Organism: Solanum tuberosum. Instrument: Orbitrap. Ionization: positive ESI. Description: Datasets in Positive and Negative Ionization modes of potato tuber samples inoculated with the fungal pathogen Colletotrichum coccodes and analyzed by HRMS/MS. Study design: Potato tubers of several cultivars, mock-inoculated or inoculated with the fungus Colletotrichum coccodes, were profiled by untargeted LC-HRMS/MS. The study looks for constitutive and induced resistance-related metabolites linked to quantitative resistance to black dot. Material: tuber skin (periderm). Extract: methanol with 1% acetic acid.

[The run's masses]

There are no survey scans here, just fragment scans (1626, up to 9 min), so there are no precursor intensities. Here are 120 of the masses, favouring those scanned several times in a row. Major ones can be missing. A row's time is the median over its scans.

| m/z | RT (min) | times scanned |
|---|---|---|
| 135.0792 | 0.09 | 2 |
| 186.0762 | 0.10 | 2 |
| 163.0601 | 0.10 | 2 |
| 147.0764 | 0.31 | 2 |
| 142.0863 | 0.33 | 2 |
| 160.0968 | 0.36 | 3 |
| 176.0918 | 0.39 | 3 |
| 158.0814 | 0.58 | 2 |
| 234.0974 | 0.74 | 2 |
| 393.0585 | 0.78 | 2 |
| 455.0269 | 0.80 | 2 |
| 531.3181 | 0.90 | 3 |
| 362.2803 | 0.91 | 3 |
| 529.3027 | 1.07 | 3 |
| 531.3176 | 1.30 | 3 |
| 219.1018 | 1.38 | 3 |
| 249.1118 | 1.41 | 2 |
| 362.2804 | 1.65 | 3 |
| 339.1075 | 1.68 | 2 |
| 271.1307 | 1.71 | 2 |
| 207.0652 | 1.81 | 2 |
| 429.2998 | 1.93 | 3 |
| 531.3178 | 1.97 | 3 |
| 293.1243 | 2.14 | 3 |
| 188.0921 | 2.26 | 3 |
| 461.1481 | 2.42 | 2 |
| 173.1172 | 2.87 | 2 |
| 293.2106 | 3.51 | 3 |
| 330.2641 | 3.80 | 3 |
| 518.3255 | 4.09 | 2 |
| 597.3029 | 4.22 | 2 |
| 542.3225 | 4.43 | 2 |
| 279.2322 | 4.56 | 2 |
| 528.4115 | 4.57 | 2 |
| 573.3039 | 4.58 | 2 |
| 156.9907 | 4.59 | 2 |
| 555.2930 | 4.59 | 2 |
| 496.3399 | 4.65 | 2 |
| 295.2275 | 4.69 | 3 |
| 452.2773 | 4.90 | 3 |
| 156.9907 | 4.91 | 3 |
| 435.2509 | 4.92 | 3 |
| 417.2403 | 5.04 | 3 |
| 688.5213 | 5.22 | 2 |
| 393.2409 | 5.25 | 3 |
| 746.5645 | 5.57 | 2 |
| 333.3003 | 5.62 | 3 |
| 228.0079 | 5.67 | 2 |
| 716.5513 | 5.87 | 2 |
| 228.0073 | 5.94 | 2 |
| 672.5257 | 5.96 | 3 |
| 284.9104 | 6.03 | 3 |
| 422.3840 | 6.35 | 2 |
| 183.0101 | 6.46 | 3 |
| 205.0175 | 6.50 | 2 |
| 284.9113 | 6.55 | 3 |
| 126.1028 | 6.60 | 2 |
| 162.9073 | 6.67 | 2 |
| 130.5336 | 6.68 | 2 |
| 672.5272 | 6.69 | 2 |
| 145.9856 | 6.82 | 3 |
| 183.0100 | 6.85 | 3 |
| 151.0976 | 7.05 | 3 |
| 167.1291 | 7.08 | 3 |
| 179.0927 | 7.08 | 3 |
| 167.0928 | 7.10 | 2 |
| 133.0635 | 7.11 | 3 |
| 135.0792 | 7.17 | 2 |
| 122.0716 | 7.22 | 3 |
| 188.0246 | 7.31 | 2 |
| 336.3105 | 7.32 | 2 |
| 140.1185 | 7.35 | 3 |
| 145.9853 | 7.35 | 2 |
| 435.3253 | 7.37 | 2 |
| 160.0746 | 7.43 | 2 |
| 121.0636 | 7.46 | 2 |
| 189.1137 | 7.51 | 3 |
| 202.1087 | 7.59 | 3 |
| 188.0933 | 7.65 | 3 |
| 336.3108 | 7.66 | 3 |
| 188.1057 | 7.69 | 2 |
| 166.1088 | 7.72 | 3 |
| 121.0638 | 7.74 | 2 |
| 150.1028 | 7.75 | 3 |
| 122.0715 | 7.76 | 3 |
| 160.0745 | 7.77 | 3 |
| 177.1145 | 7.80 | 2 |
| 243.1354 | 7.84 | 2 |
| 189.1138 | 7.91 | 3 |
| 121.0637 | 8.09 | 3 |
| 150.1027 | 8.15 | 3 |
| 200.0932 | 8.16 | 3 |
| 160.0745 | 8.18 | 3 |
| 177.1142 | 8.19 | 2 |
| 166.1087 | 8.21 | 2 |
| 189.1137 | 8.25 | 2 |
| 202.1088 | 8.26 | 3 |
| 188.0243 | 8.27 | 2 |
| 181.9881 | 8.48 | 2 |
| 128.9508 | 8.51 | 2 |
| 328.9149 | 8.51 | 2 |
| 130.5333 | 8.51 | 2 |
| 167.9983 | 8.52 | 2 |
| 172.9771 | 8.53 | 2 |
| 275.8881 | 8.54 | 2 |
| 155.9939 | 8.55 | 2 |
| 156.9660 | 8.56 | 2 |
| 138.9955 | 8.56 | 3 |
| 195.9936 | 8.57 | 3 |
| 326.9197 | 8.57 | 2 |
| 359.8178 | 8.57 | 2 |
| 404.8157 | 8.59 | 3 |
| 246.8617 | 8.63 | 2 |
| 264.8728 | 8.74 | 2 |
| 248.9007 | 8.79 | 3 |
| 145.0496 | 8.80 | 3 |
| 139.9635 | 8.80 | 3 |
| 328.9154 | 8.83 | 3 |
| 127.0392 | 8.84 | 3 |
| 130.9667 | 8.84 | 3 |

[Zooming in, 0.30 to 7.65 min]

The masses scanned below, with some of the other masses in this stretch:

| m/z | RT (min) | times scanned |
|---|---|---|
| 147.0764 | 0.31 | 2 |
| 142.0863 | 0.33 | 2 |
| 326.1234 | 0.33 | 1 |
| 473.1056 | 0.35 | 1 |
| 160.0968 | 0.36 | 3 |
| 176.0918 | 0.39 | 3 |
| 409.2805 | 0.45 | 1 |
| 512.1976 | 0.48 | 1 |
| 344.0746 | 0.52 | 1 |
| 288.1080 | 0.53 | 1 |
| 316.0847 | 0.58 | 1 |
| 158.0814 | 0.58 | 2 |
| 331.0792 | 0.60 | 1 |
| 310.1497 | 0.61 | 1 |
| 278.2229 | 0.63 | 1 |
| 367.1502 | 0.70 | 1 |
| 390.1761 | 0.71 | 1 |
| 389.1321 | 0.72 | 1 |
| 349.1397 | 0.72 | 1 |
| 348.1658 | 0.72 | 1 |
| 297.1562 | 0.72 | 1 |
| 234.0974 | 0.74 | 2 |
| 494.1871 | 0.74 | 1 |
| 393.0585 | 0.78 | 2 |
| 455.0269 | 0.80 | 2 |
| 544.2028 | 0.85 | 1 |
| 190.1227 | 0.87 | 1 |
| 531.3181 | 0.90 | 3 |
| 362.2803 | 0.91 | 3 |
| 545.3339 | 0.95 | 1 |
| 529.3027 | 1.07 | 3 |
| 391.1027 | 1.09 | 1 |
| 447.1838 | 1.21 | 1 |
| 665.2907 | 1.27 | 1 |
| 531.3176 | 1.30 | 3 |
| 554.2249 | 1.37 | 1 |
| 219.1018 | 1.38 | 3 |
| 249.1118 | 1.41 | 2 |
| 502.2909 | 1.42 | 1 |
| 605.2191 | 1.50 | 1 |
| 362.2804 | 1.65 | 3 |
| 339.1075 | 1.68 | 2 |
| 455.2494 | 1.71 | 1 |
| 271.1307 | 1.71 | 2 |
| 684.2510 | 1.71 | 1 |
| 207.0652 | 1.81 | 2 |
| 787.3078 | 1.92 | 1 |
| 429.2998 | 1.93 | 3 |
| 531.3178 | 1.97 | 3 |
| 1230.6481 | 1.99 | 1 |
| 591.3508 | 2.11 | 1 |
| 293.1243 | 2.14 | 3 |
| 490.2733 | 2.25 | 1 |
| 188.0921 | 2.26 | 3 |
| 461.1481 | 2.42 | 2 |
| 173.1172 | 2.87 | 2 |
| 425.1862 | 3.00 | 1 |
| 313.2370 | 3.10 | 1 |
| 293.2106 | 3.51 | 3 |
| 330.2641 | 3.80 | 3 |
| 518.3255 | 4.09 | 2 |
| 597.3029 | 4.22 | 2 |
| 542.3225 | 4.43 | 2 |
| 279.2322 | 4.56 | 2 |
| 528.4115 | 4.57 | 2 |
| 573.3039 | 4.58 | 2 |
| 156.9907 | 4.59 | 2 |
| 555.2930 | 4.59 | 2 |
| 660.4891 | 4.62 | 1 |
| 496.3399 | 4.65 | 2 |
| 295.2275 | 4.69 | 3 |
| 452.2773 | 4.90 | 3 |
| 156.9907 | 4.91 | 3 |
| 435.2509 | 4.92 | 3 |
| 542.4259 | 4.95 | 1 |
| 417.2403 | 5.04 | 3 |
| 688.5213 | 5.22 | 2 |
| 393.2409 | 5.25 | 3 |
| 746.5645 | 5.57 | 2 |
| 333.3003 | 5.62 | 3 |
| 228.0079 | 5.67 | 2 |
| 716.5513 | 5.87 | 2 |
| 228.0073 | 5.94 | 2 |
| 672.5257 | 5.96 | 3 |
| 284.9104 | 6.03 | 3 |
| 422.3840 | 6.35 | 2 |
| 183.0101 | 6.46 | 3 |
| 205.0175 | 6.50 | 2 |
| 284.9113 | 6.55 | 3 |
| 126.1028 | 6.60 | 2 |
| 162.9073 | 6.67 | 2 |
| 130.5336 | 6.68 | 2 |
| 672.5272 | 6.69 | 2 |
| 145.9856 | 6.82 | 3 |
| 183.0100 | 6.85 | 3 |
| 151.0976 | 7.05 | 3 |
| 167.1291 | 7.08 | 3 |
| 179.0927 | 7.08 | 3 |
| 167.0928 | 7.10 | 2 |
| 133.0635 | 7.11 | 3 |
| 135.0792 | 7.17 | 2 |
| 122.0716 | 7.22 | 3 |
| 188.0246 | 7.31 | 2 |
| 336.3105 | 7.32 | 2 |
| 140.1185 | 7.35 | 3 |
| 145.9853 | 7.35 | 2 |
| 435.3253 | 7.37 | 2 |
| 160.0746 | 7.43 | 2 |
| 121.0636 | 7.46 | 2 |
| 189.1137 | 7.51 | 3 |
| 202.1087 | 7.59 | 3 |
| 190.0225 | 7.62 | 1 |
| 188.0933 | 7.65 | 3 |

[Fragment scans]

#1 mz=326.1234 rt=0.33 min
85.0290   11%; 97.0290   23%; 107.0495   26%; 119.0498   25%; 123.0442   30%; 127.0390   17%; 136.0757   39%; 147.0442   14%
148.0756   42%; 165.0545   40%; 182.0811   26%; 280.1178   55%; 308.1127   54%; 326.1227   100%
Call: The ion is C15H20NO7+. Confidence 1.00. Class: Carboxylic acids and derivatives.
Assigned peaks:
  326.1227 = precursor
  308.1127 = C15H18NO6+
  280.1178 = C14H18NO5+
  182.0811 = C9H12NO3+
  165.0545 = C9H9O3+
  148.0756 = C9H10NO+
  147.0442 = C9H7O2+
  136.0757 = C8H10NO+
  127.0390 = C6H7O3+
  123.0442 = C7H7O2+
  119.0498 = C8H7O+
  107.0495 = C7H7O+
  97.0290 = C5H5O2+
  85.0290 = C4H5O2+

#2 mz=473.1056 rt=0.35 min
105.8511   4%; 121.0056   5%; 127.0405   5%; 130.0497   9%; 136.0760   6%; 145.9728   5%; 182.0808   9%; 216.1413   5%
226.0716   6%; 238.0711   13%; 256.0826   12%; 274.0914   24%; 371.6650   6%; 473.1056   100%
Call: Tentative composition C18H26KO12+. This ion alone may not settle the call.

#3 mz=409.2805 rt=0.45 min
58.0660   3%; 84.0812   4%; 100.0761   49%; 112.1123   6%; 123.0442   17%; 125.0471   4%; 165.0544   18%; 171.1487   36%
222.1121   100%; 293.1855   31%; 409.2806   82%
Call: C21H37N4O4+; most likely C21H36N4O4 as [M+H]+. No structure assigned. Confidence 0.97. Class: Phenols.
Structure candidates for C21H36N4O4 [M+H]+, most likely first:
  CC(=O)NCCCNCCCCNCCCNC(=O)CCc1ccc(O)c(O)c1 (in silico), p=0.20
  CC(=O)NCCCNCCCCN(CCCN)C(=O)CCc1ccc(O)c(O)c1 (in silico), p=0.03
  none of these, p=0.77
Assigned peaks:
  409.2806 = precursor
  293.1855 = C16H25N2O3+
  171.1487 = C9H19N2O+
  165.0544 = C9H9O3+
  123.0442 = C7H7O2+
  112.1123 = C7H14N+
  100.0761 = C5H10NO+

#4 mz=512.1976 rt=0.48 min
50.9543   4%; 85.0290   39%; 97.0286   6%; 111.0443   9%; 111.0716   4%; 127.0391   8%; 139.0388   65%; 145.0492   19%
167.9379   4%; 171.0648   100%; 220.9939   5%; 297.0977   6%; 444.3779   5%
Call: C20H34NO14+; most likely C20H30O14 as [M+NH4]+. No structure assigned. Confidence 0.99. Class: Organooxygen compounds.
Assigned peaks:
  220.9939 = C6H5O9+
  171.0648 = C8H11O4+
  145.0492 = C6H9O4+
  139.0388 = C7H7O3+
  127.0391 = C6H7O3+
  111.0443 = C6H7O2+
  97.0286 = C5H5O2+
  85.0290 = C4H5O2+

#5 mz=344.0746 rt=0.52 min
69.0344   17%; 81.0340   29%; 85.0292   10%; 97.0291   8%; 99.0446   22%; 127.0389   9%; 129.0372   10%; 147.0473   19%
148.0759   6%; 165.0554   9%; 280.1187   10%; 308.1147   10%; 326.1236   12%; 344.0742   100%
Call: Small ions: 99.0446 C5H7O2+, 97.0291 C5H5O2+, 85.0292 C4H5O2+, 81.0340 C5H5O+.

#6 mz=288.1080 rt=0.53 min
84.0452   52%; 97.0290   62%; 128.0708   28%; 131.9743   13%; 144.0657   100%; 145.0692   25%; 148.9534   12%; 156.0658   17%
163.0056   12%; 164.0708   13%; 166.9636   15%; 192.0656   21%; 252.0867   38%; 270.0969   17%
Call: The ion is C12H18NO7+. Confidence 1.00.
Assigned peaks:
  270.0969 = C12H16NO6+
  252.0867 = C12H14NO5+
  192.0656 = C10H10NO3+
  164.0708 = C9H10NO2+
  156.0658 = C7H10NO3+
  144.0657 = C6H10NO3+
  128.0708 = C6H10NO2+
  97.0290 = C5H5O2+
  84.0452 = C4H6NO+

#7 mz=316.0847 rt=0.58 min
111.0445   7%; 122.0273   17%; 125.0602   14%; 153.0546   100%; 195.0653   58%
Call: C13H18NO6S+; most likely C13H17NO6S as [M+H]+. No structure assigned. Confidence 0.96.
Structure candidates for C13H17NO6S [M+H]+, most likely first:
  COc1cc(C(CC(=O)O)SCC(N)C(=O)O)ccc1O (in silico), p=0.22
  none of these, p=0.78
Assigned peaks:
  195.0653 = C10H11O4+
  153.0546 = C8H9O3+
  125.0602 = C7H9O2+
  122.0273 = C3H8NO2S+
  111.0445 = C6H7O2+

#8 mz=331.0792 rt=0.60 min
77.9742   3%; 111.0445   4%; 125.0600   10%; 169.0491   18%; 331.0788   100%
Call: C12H20KO8+; most likely C12H20O8 as [M+K]+. No structure assigned. This ion alone may not settle the call. Confidence 0.91.
Assigned peaks:
  331.0788 = precursor
  169.0491 = C8H9O4+
  125.0600 = C7H9O2+
  111.0445 = C6H7O2+

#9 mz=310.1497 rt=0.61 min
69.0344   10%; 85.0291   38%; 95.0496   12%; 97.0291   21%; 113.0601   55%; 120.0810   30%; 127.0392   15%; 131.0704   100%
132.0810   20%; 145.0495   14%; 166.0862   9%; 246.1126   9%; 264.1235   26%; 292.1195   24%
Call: Elutes with scan 8, and together they fit one molecule, C12H20O8, as [M+K]+ there and [M+NH4]+ here. So this ion is probably C12H24NO8+.
Assigned peaks:
  166.0862 = C9H12NO2+
  145.0495 = C6H9O4+
  131.0704 = C6H11O3+
  127.0392 = C6H7O3+
  113.0601 = C6H9O2+
  97.0291 = C5H5O2+
  95.0496 = C6H7O+
  85.0291 = C4H5O2+
  69.0344 = C4H5O+

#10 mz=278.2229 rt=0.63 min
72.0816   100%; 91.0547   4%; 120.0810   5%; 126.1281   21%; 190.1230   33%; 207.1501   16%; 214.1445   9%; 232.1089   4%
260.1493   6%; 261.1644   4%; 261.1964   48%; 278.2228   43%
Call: C16H28N3O+; most likely C16H27N3O as [M+H]+. No structure assigned. Confidence 0.98. Class: Benzene and substituted derivatives.
Structure candidates for C16H27N3O [M+H]+, most likely first:
  NCCCCNCCCCNC(=O)Cc1ccccc1 (in silico), p=0.18
  Cc1ccc(C(=O)NCCCCNCCCCN)cc1 (in silico), p=0.04
  none of these, p=0.78
Assigned peaks:
  278.2228 = precursor
  261.1964 = C16H25N2O+
  207.1501 = C12H19N2O+
  190.1230 = C12H16NO+
  126.1281 = C8H16N+
  120.0810 = C8H10N+
  91.0547 = C7H7+
  72.0816 = C4H10N+

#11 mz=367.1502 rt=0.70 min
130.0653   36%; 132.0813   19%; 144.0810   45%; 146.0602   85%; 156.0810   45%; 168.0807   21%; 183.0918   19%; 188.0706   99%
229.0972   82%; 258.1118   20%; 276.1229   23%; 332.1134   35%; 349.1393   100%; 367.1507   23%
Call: Tentatively 1-beta-D-Glucopyranosyl-L-tryptophan, NC(Cc1cn(C2OC(CO)C(O)C(O)C2O)c2ccccc12)C(=O)O (C17H22N2O7, [M+H]+). Confidence 0.70. Class: Nucleoside and nucleotide analogues.
Structure candidates for C17H22N2O7 [M+H]+, most likely first:
  1-beta-D-Glucopyranosyl-L-tryptophan, NC(Cc1cn(C2OC(CO)C(O)C(O)C2O)c2ccccc12)C(=O)O, p=0.70
  Tryptophan 2-C-mannoside, NC(Cc1c(C2OC(CO)C(O)C(O)C2O)[nH]c2ccccc12)C(=O)O, p=0.09
  none of these, p=0.21
Assigned peaks:
  367.1507 = precursor
  349.1393 = C17H21N2O6+
  332.1134 = C17H18NO6+
  276.1229 = C15H18NO4+
  229.0972 = C13H13N2O2+
  188.0706 = C11H10NO2+
  183.0918 = C12H11N2+
  168.0807 = C12H10N+
  156.0810 = C11H10N+
  146.0602 = C9H8NO+
  144.0810 = C10H10N+
  132.0813 = C9H10N+
  130.0653 = C9H8N+

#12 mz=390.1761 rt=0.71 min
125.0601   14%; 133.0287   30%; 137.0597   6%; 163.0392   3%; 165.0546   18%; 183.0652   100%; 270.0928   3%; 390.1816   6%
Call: Tentative composition C17H28NO9+. Confidence 0.72.
Assigned peaks:
  183.0652 = C9H11O4+
  165.0546 = C9H9O3+
  137.0597 = C8H9O2+
  133.0287 = C8H5O2+
  125.0601 = C7H9O2+

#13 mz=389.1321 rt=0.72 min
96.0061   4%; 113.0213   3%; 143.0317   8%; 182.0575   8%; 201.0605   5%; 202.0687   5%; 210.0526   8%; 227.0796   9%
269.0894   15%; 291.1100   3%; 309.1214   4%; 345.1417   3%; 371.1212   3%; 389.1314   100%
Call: Elutes with scan 11, and the two masses fit one molecule, C17H22N2O7, as [M+H]+ there and [M+Na]+ here. So this ion is probably C17H22N2NaO7+.
Structure candidates for C17H22N2O7 [M+Na]+, most likely first:
  O=CC(NC(Cc1c[nH]c2ccccc12)C(=O)O)C(O)C(O)C(O)CO (in silico), p=0.20
  O=C(O)C(Cc1c[nH]c2ccccc12)NCC(=O)C(O)C(O)C(O)CO, p=0.07
  none of these, p=0.73
Assigned peaks:
  389.1314 = precursor
  371.1212 = C17H20N2NaO6+
  345.1417 = C16H22N2NaO5+
  309.1214 = C16H18N2NaO3+
  269.0894 = C13H14N2NaO3+
  227.0796 = C11H12N2NaO2+
  210.0526 = C11H9NNaO2+
  202.0687 = C6H13NNaO5+
  182.0575 = C10H9NNaO+
  143.0317 = C4H8NaO4+
  113.0213 = C3H6NaO3+
  96.0061 = C2H3NNaO2+

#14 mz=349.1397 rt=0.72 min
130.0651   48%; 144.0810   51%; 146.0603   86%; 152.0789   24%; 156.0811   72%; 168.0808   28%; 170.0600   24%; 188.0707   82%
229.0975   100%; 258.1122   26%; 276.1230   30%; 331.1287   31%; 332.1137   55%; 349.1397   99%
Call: Appears at about the same time as scan 11, and the two masses fit one molecule, C17H22N2O7, as [M+H]+ there and [M+H-H2O]+ here. The ion is then C17H21N2O6+.
Assigned peaks:
  349.1397 = precursor
  332.1137 = C17H18NO6+
  331.1287 = C17H19N2O5+
  276.1230 = C15H18NO4+
  258.1122 = C15H16NO3+
  229.0975 = C13H13N2O2+
  188.0707 = C11H10NO2+
  170.0600 = C11H8NO+
  168.0808 = C12H10N+
  156.0811 = C11H10N+
  146.0603 = C9H8NO+
  144.0810 = C10H10N+
  130.0651 = C9H8N+

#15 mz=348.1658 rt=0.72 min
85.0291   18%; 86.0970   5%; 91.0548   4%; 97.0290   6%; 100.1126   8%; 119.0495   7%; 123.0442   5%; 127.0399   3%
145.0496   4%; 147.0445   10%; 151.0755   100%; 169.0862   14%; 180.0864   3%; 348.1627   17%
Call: The ion is C15H26NO8+. Confidence 1.00.
Assigned peaks:
  348.1627 = precursor
  169.0862 = C9H13O3+
  151.0755 = C9H11O2+
  147.0445 = C9H7O2+
  145.0496 = C6H9O4+
  123.0442 = C7H7O2+
  119.0495 = C8H7O+
  97.0290 = C5H5O2+
  91.0548 = C7H7+
  85.0291 = C4H5O2+

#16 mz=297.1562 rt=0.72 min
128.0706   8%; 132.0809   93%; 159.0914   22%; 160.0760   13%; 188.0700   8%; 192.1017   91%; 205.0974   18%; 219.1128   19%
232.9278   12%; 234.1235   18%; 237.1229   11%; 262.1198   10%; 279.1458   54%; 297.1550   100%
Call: Tentative composition C13H21N4O4+. Confidence 0.58.
Structure candidates for C13H20N4O4 [M+H]+, most likely first:
  COC(=O)C(CCCNC(=N)N)n1c(C=O)ccc1CO (in silico), p=0.15
  none of these, p=0.85
Assigned peaks:
  297.1550 = precursor
  279.1458 = C13H19N4O3+
  262.1198 = C13H16N3O3+
  234.1235 = C12H16N3O2+
  219.1128 = C12H15N2O2+
  205.0974 = C11H13N2O2+
  192.1017 = C11H14NO2+
  160.0760 = C10H10NO+
  159.0914 = C10H11N2+
  132.0809 = C9H10N+
  128.0706 = C6H10NO2+

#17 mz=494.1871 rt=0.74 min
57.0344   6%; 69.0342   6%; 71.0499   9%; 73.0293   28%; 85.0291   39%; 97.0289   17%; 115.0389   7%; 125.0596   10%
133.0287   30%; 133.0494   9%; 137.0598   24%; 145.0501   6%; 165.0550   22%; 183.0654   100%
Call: C20H32NO13+; most likely C20H28O13 as [M+NH4]+. No structure assigned. Confidence 1.00. Class: Organooxygen compounds.
Assigned peaks:
  183.0654 = C9H11O4+
  165.0550 = C9H9O3+
  145.0501 = C6H9O4+
  137.0598 = C8H9O2+
  133.0494 = C5H9O4+
  133.0287 = C8H5O2+
  125.0596 = C7H9O2+
  115.0389 = C5H7O3+
  97.0289 = C5H5O2+
  85.0291 = C4H5O2+
  73.0293 = C3H5O2+
  71.0499 = C4H7O+
  69.0342 = C4H5O+
  57.0344 = C3H5O+

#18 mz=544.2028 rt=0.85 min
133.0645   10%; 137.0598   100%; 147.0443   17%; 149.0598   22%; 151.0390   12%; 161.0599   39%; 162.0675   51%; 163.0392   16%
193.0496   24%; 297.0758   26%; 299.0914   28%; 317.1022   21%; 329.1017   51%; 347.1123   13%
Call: C24H34NO13+; most likely C24H30O13 as [M+NH4]+. No structure assigned. Confidence 0.99. Class: Lignan glycosides.
Assigned peaks:
  347.1123 = C18H19O7+
  317.1022 = C17H17O6+
  299.0914 = C17H15O5+
  297.0758 = C17H13O5+
  193.0496 = C10H9O4+
  163.0392 = C9H7O3+
  162.0675 = C10H10O2+•
  161.0599 = C10H9O2+
  151.0390 = C8H7O3+
  149.0598 = C9H9O2+
  147.0443 = C9H7O2+
  137.0598 = C8H9O2+
  133.0645 = C9H9O+

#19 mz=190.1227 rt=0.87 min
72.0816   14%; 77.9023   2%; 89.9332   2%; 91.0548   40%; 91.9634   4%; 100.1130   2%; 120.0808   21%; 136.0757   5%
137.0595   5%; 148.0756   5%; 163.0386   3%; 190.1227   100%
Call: The ion is C12H16NO+. Confidence 1.00. Class: Benzene and substituted derivatives.
Assigned peaks:
  190.1227 = precursor
  148.0756 = C9H10NO+
  136.0757 = C8H10NO+
  120.0808 = C8H10N+
  91.0548 = C7H7+
  72.0816 = C4H10N+

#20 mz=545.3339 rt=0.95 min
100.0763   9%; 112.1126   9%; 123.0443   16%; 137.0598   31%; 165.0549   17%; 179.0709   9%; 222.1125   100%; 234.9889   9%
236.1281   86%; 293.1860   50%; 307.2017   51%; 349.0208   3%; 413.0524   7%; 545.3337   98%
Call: C29H45N4O6+; most likely C29H44N4O6 as [M+H]+. No structure assigned. Confidence 1.00.
Structure candidates for C29H44N4O6 [M+H]+, most likely first:
  COc1cc(CCC(=O)NCCCNCCCCNCCCNC(=O)CCc2ccc(O)c(O)c2)ccc1O (in silico), p=0.11
  COc1ccc(CCC(=O)NCCCNCCCCNCCCNC(=O)CCc2ccc(O)c(O)c2)cc1O (in silico), p=0.06
  none of these, p=0.83
Assigned peaks:
  545.3337 = precursor
  307.2017 = C17H27N2O3+
  293.1860 = C16H25N2O3+
  236.1281 = C13H18NO3+
  222.1125 = C12H16NO3+
  179.0709 = C10H11O3+
  165.0549 = C9H9O3+
  137.0598 = C8H9O2+
  123.0443 = C7H7O2+
  112.1126 = C7H14N+
  100.0763 = C5H10NO+

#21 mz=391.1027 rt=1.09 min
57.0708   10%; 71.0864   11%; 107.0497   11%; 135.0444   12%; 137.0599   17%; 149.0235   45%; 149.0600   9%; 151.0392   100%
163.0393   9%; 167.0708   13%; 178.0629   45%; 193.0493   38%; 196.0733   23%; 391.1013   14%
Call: Tentative composition C19H19O9+. Confidence 0.65.
Assigned peaks:
  391.1013 = precursor
  196.0733 = C10H12O4+•
  193.0493 = C10H9O4+
  178.0629 = C10H10O3+•
  167.0708 = C9H11O3+
  163.0393 = C9H7O3+
  151.0392 = C8H7O3+
  149.0600 = C9H9O2+
  149.0235 = C8H5O3+
  137.0599 = C8H9O2+
  135.0444 = C8H7O2+
  107.0497 = C7H7O+
  71.0864 = C5H11+
  57.0708 = C4H9+

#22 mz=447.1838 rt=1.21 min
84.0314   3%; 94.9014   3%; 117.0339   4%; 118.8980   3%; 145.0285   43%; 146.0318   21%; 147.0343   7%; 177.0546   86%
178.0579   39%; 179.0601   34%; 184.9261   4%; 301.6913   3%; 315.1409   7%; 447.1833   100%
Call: Unassigned.

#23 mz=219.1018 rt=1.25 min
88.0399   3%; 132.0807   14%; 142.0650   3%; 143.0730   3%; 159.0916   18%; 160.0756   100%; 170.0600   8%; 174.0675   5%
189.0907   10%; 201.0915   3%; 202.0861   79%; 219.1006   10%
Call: The ion is C13H15O3+. This scan alone may not settle the call. Some main peaks are unassigned, so the spectrum may be mixed.

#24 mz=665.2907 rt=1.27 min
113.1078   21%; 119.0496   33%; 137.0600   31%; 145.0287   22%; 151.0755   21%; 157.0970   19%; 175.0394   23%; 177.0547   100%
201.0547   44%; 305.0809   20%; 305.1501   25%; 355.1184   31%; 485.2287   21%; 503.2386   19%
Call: Losses from the precursor: C6H10O5 to 503.2386, C6H12O6 to 485.2287. Small ions: 113.1078 C6H13N2+.

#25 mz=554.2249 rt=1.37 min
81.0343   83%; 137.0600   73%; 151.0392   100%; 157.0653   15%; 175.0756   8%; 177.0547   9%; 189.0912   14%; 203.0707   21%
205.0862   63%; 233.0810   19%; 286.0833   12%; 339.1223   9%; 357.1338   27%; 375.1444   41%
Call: C26H36NO12+; most likely C26H32O12 as [M+NH4]+. No structure assigned. Confidence 1.00. Class: Lignan glycosides.
Structure candidates for C26H32O12 [M+NH4]+, most likely first:
  1-Hydroxypinoresinol 1-O-glucoside, COc1cc(C2OCC3(OC4OC(CO)C(O)C(O)C4O)C(c4ccc(O)c(OC)c4)OCC23)ccc1O, p=0.28
  COc1cc(C2OCC(C(=O)c3ccc(OC4OC(CO)C(O)C(O)C4O)c(OC)c3)C2CO)ccc1O, p=0.10
  4beta-[(beta-glucopyranosyl)hydroxy]-pinoresinol, COc1cc(C2OC(OC3OC(CO)C(O)C(O)C3O)C3C(c4ccc(O)c(OC)c4)OCC23)ccc1O, p=0.04
  COc1cc(C(=O)C2COC(c3ccc(OC4OC(CO)C(O)C(O)C4O)c(OC)c3)C2CO)ccc1O, p=0.04
  none of these, p=0.54
Assigned peaks:
  375.1444 = C20H23O7+
  357.1338 = C20H21O6+
  286.0833 = C16H14O5+•
  233.0810 = C13H13O4+
  205.0862 = C12H13O3+
  203.0707 = C12H11O3+
  189.0912 = C12H13O2+
  177.0547 = C10H9O3+
  175.0756 = C11H11O2+
  157.0653 = C11H9O+
  151.0392 = C8H7O3+
  137.0600 = C8H9O2+
  81.0343 = C5H5O+

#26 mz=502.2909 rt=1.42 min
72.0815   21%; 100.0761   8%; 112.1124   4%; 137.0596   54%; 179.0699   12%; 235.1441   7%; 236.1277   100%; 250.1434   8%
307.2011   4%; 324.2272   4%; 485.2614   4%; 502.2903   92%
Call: C27H40N3O6+; most likely C27H39N3O6 as [M+H]+. No structure assigned.

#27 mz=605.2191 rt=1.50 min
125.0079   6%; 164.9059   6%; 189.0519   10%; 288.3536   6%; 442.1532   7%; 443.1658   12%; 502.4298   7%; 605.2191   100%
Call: Tentative composition C28H38NaO13+. This ion alone may not settle the call.

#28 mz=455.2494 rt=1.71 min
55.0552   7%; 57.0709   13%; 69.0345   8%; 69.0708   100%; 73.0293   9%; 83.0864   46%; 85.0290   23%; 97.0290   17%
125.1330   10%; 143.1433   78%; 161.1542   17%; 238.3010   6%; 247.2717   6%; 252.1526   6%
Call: C20H39O11+; most likely C20H38O11 as [M+H]+. No structure assigned. Confidence 0.84. Class: Fatty Acyls.
Assigned peaks:
  161.1542 = C9H21O2+
  143.1433 = C9H19O+
  125.1330 = C9H17+
  97.0290 = C5H5O2+
  85.0290 = C4H5O2+
  83.0864 = C6H11+
  73.0293 = C3H5O2+
  69.0708 = C5H9+
  69.0345 = C4H5O+
  57.0709 = C4H9+
  55.0552 = C4H7+

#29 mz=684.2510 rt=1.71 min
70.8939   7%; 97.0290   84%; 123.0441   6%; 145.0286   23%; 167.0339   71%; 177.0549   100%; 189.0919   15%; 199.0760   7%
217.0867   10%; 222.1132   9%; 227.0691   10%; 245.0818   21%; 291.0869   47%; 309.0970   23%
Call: Ranked ion formulas (unconfirmed): C31H42NO16+ 0.75. If right, neutral C31H38O16, [M+NH4]+. Under C31H42NO16+: peaks explained: 309.0970 C15H17O7+, 291.0869 C15H15O6+, 245.0818 C14H13O4+, 222.1132 C12H16NO3+, 217.0867 C13H13O3+, 199.0760 C13H11O2+, 189.0919 C12H13O2+, 177.0549 C10H9O3+, 167.0339 C8H7O4+, 145.0286 C9H5O2+, 123.0441 C7H7O2+, 97.0290 C5H5O2+.

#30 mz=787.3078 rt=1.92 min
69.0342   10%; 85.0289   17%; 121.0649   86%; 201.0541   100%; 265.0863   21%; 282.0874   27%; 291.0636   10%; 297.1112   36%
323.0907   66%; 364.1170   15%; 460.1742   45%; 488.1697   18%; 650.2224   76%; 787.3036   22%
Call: C42H47N2O13+; most likely C42H46N2O13 as [M+H]+. No structure assigned. Confidence 0.94. Class: Lignan glycosides.
Assigned peaks:
  787.3036 = precursor
  650.2224 = C34H36NO12+
  460.1742 = C24H28O9+•
  364.1170 = C18H20O8+•
  265.0863 = C17H13O3+
  121.0649 = C8H9O+
  85.0289 = C4H5O2+
  69.0342 = C4H5O+

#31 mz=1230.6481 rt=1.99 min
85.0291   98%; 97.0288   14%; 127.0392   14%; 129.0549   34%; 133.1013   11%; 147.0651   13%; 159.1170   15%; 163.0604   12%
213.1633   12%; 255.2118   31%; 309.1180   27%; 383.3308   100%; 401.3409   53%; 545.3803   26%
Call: [M+NH4]+ of C57H96O27; a weak lead is COC1(CCC(C)COC2OC(CO)C(O)C(O)C2O)OC2CC3C4CCC5CC(OC6OC(COC7OC(C)C(O)C(O)C7O)C(OC7OCC(O)C(O)C7O)C(O)C6OC6OC(CO)C(O)C(O)C6O)CCC5(C)C4CCC3(C)C2C1C or something close to it. Confidence 0.52. Class: Steroids and steroid derivatives.
Structure candidates for C57H96O27 [M+NH4]+, most likely first:
  COC1(CCC(C)COC2OC(CO)C(O)C(O)C2O)OC2CC3C4CCC5CC(OC6OC(COC7OC(C)C(O)C(O)C7O)C(OC7OCC(O)C(O)C7O)C(O)C6OC6OC(CO)C(O)C(O)C6O)CCC5(C)C4CCC3(C)C2C1C, p=0.23
  COC1(CCC(C)COC2OC(CO)C(O)C(O)C2O)OC2CC3C4CCC5CC(OC6OC(CO)C(OC7OC(CO)C(O)C(OC8OCC(O)C(O)C8O)C7O)C(O)C6OC6OC(C)C(O)C(O)C6O)CCC5(C)C4CCC3(C)C2C1C, p=0.16
  CC1OC(OCC2OC(OC3CCC4(C)C(CCC5C4CCC4(C)C5CC5OC(O)(CCC(C)(C)COC6OC(CO)C(O)C(O)C6O)C(C)C54)C3)C(OC3OC(CO)C(O)C(O)C3O)C(O)C2OC2OCC(O)C(O)C2O)C(O)C(O)C1O, p=0.09
  CC(CCC1(O)OC2CC3C4CCC5CC(OC6OC(CO)C(OC7OC(C)C(OC8OC(C)C(O)C(O)C8O)C(O)C7O)C(O)C6OC6OC(C)C(O)C(O)C6O)C(O)CC5(C)C4CCC3(C)C2C1C)COC1OC(CO)C(O)C(O)C1O, p=0.09
  none of these, p=0.43
Assigned peaks:
  401.3409 = C27H45O2+
  383.3308 = C27H43O+
  309.1180 = C12H21O9+
  255.2118 = C19H27+
  163.0604 = C6H11O5+
  159.1170 = C12H15+
  147.0651 = C6H11O4+
  133.1013 = C10H13+
  129.0549 = C6H9O3+
  127.0392 = C6H7O3+
  97.0288 = C5H5O2+
  85.0291 = C4H5O2+

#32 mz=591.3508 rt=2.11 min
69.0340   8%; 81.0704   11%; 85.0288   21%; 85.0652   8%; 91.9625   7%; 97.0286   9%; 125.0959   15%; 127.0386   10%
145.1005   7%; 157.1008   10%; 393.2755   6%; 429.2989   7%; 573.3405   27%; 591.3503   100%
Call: Losses from the precursor: H2O to 573.3405, C6H10O5 to 429.2989. Small ions: 97.0286 C5H5O2+, 85.0652 C5H9O+, 85.0288 C4H5O2+, 81.0704 C6H9+, 69.0340 C4H5O+.

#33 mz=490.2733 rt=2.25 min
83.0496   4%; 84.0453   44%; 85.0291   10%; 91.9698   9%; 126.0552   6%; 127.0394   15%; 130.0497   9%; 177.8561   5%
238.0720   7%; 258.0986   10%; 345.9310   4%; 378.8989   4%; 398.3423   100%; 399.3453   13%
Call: Small ions: 130.0497 C5H8NO3+, 127.0394 C6H7O3+, 126.0552 C6H8NO2+, 85.0291 C4H5O2+, 84.0453 C4H6NO+. Commonly read as 84.0453 (glutamate or glutamine fragment), though other structures fit.

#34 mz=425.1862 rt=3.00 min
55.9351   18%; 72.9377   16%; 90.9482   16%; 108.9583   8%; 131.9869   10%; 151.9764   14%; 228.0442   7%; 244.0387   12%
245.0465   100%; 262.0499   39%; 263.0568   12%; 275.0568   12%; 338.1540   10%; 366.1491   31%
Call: Probably not a sample metabolite as such: iron adduct ion, FeC17H38N2O4Cl+. Confidence 0.69.

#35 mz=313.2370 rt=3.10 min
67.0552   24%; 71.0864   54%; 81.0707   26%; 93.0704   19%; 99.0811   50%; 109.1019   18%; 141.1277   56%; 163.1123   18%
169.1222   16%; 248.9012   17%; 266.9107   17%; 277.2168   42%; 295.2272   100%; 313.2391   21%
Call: Tentative composition C18H33O4+. Confidence 0.72.
Structure candidates for C18H32O4 [M+H]+, most likely first:
  CCCCCC(=O)CCCC(=O)CCCCCCCC(=O)O (in silico), p=0.09
  none of these, p=0.91
Assigned peaks:
  313.2391 = precursor
  295.2272 = C18H31O3+
  277.2168 = C18H29O2+
  169.1222 = C10H17O2+
  163.1123 = C11H15O+
  141.1277 = C9H17O+
  109.1019 = C8H13+
  99.0811 = C6H11O+
  93.0704 = C7H9+
  81.0707 = C6H9+
  71.0864 = C5H11+
  67.0552 = C5H7+

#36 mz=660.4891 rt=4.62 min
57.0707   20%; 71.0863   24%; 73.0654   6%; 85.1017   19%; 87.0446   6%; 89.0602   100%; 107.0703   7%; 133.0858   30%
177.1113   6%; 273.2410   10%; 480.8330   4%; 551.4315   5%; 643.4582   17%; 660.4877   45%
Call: [M+NH4]+ of C32H66O12; a weak lead is CCCCCCCCCCOCCOCCOCCOCCOCCOCCOCCOCCOCCOCCOCCO or something close to it. Confidence 0.59. Class: Organooxygen compounds.
Assigned peaks:
  660.4877 = precursor
  133.0858 = C6H13O3+
  107.0703 = C4H11O3+
  89.0602 = C4H9O2+
  87.0446 = C4H7O2+
  85.1017 = C6H13+
  73.0654 = C4H9O+
  71.0863 = C5H11+
  57.0707 = C4H9+

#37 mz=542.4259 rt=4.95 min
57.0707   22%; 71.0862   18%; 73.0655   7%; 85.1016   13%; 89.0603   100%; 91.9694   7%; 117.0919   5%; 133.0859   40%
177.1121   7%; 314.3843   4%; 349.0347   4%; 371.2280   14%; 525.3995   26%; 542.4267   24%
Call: [M+NH4]+ of C27H56O9; a weak lead is CCCCCCCCCCCOCCOCCOCCOCCOCCOCCOCCOCCO or something close to it. Confidence 0.59. Class: Organooxygen compounds.
Assigned peaks:
  542.4267 = precursor
  525.3995 = C27H57O9+
  371.2280 = C16H35O9+
  177.1121 = C8H17O4+
  133.0859 = C6H13O3+
  117.0919 = C6H13O2+
  89.0603 = C4H9O2+
  85.1016 = C6H13+
  73.0655 = C4H9O+
  71.0862 = C5H11+
  57.0707 = C4H9+

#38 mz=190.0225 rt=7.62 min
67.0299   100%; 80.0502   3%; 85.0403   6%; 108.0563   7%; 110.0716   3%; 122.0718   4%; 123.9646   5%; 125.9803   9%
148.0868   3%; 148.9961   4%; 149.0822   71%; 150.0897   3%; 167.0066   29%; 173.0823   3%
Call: Small ions: 67.0299 C3H3N2+.

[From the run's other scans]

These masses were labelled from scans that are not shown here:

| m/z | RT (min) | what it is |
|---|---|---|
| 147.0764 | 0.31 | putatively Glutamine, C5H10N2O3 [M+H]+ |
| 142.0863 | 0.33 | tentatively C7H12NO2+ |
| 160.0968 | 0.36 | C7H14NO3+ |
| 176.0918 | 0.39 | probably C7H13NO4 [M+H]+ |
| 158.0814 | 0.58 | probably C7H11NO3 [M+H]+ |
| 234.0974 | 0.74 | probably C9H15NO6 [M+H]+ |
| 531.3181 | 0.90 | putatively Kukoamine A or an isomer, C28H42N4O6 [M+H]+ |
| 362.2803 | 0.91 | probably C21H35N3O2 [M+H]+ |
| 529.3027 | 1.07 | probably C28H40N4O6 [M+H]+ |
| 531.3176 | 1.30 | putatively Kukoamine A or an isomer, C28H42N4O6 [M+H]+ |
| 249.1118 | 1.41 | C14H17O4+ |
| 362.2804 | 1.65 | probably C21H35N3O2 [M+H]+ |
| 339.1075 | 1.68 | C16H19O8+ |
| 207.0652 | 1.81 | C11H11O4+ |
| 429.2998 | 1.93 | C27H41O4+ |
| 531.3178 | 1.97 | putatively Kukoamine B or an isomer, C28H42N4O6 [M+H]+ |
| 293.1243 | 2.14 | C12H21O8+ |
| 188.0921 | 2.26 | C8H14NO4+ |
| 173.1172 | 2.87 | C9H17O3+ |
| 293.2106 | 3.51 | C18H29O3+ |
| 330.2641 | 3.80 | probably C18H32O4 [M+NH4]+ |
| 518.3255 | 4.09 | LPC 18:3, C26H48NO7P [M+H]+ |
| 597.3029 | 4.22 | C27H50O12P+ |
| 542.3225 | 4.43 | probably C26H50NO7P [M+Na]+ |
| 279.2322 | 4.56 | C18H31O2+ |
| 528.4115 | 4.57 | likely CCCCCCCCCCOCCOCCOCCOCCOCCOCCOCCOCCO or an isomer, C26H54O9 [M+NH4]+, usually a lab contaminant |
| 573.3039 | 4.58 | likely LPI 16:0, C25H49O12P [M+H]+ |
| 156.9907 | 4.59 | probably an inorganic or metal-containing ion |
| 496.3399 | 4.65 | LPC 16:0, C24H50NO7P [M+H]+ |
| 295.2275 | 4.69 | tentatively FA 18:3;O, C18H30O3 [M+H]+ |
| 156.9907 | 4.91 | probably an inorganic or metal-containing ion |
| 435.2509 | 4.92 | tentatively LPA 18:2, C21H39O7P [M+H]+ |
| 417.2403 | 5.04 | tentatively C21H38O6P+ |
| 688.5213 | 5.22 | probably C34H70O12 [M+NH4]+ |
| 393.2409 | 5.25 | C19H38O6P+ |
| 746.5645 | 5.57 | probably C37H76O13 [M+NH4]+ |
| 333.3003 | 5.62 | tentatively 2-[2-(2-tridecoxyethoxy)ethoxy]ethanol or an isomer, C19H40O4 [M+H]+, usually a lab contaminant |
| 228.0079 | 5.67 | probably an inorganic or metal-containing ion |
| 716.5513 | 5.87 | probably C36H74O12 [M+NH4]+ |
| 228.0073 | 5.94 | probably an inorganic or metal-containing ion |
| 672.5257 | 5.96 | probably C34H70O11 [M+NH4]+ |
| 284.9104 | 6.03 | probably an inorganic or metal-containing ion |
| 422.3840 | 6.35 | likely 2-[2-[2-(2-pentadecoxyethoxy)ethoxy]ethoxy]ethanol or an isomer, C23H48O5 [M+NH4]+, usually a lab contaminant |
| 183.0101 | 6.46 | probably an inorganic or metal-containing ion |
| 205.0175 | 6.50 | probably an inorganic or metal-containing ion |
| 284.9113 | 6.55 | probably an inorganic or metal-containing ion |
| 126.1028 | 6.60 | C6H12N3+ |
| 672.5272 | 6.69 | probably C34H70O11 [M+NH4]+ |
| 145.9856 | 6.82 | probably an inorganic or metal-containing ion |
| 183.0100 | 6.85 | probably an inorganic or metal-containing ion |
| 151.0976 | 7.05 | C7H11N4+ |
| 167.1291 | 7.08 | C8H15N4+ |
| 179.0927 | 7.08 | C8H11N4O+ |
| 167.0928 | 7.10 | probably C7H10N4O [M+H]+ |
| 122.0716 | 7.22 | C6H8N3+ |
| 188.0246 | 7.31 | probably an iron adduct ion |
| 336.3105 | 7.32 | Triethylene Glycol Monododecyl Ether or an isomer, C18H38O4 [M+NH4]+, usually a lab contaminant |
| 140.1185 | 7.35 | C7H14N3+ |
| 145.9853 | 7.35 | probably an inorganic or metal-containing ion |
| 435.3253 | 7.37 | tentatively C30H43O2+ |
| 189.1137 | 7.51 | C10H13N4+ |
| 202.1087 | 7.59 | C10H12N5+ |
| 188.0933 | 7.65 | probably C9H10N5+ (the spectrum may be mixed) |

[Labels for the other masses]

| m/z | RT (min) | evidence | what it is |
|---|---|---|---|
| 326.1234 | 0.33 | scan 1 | C15H20NO7+ |
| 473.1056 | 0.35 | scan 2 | tentatively C18H26KO12+ |
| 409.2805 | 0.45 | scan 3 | probably C21H36N4O4 [M+H]+ |
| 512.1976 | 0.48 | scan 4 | probably C20H30O14 [M+NH4]+ |
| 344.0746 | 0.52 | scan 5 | no label |
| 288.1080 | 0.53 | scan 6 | C12H18NO7+ |
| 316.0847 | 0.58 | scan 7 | probably C13H17NO6S [M+H]+ |
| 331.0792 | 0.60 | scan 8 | probably C12H20O8 [M+K]+ |
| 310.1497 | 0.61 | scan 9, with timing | probably [M+NH4]+ of the molecule that gives 331.0792 (C12H20O8) |
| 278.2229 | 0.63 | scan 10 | probably C16H27N3O [M+H]+ |
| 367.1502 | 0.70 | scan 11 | tentatively 1-beta-D-Glucopyranosyl-L-tryptophan, C17H22N2O7 [M+H]+ |
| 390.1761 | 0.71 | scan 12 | tentatively C17H28NO9+ |
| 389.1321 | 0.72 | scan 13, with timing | probably [M+Na]+ of the molecule that gives 367.1502 (tentatively 1-beta-D-Glucopyranosyl-L-tryptophan) |
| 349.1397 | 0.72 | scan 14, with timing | probably [M+H-H2O]+ of the molecule that gives 367.1502 (tentatively 1-beta-D-Glucopyranosyl-L-tryptophan) |
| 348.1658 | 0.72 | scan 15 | C15H26NO8+ |
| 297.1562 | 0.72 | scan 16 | tentatively C13H21N4O4+ |
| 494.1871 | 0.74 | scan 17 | probably C20H28O13 [M+NH4]+ |
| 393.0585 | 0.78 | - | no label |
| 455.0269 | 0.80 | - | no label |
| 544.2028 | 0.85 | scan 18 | probably C24H30O13 [M+NH4]+ |
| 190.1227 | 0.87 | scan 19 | C12H16NO+ |
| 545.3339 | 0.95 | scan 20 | probably C29H44N4O6 [M+H]+ |
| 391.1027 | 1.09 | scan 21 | tentatively C19H19O9+ |
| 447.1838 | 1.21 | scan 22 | no label |
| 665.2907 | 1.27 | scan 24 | no label |
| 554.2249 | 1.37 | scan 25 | probably C26H32O12 [M+NH4]+ |
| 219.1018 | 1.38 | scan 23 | probably C13H15O3+ (the spectrum may be mixed) |
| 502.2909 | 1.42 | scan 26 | probably C27H39N3O6 [M+H]+ |
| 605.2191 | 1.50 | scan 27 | tentatively C28H38NaO13+ |
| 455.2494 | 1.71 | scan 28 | probably C20H38O11 [M+H]+ |
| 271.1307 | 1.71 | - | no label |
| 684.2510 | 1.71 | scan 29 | no label |
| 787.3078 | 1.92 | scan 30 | probably C42H46N2O13 [M+H]+ |
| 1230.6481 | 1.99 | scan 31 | tentatively COC1(CCC(C)COC2OC(CO)C(O)C(O)C2O)OC2CC3C4CCC5CC(OC6OC(COC7OC(C)C(O)C(O)C7O)C(OC7OCC(O)C(O)C7O)C(O)C6OC6OC(CO)C(O)C(O)C6O)CCC5(C)C4CCC3(C)C2C1C or an isomer, C57H96O27 [M+NH4]+ |
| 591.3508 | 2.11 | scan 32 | no label |
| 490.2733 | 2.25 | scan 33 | no label |
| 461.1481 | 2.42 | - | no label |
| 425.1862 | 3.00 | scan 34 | probably an iron adduct ion |
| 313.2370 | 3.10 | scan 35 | tentatively C18H33O4+ |
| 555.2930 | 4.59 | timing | probably [M+H-H2O]+ of the molecule that gives 573.3039 (likely LPI 16:0) |
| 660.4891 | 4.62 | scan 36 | tentatively CCCCCCCCCCOCCOCCOCCOCCOCCOCCOCCOCCOCCOCCOCCO or an isomer, C32H66O12 [M+NH4]+, usually a lab contaminant |
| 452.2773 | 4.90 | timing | probably [M+NH4]+ of the molecule that gives 435.2509 (tentatively LPA 18:2) |
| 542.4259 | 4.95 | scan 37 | tentatively CCCCCCCCCCCOCCOCCOCCOCCOCCOCCOCCOCCO or an isomer, C27H56O9 [M+NH4]+, usually a lab contaminant |
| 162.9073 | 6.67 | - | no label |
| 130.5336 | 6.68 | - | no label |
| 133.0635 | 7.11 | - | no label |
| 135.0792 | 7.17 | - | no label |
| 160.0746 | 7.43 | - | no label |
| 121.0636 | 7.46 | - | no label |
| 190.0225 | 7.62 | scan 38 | no label |

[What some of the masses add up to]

- At 0.60 min, 2 masses probably come from one molecule, C12H20O8: 331.0792 [M+K]+ and 310.1497 [M+NH4]+.
- At 0.70 min, 3 masses probably come from one molecule, tentatively 1-beta-D-Glucopyranosyl-L-tryptophan (C17H22N2O7): 367.1502 [M+H]+, 389.1321 [M+Na]+ and 349.1397 [M+H-H2O]+.
- At 4.58 min, 2 masses probably come from one molecule, likely LPI 16:0 (C25H49O12P): 573.3039 [M+H]+ and 555.2930 [M+H-H2O]+.
- At 4.92 min, 2 masses probably come from one molecule, tentatively LPA 18:2 (C21H39O7P): 435.2509 [M+H]+ and 452.2773 [M+NH4]+.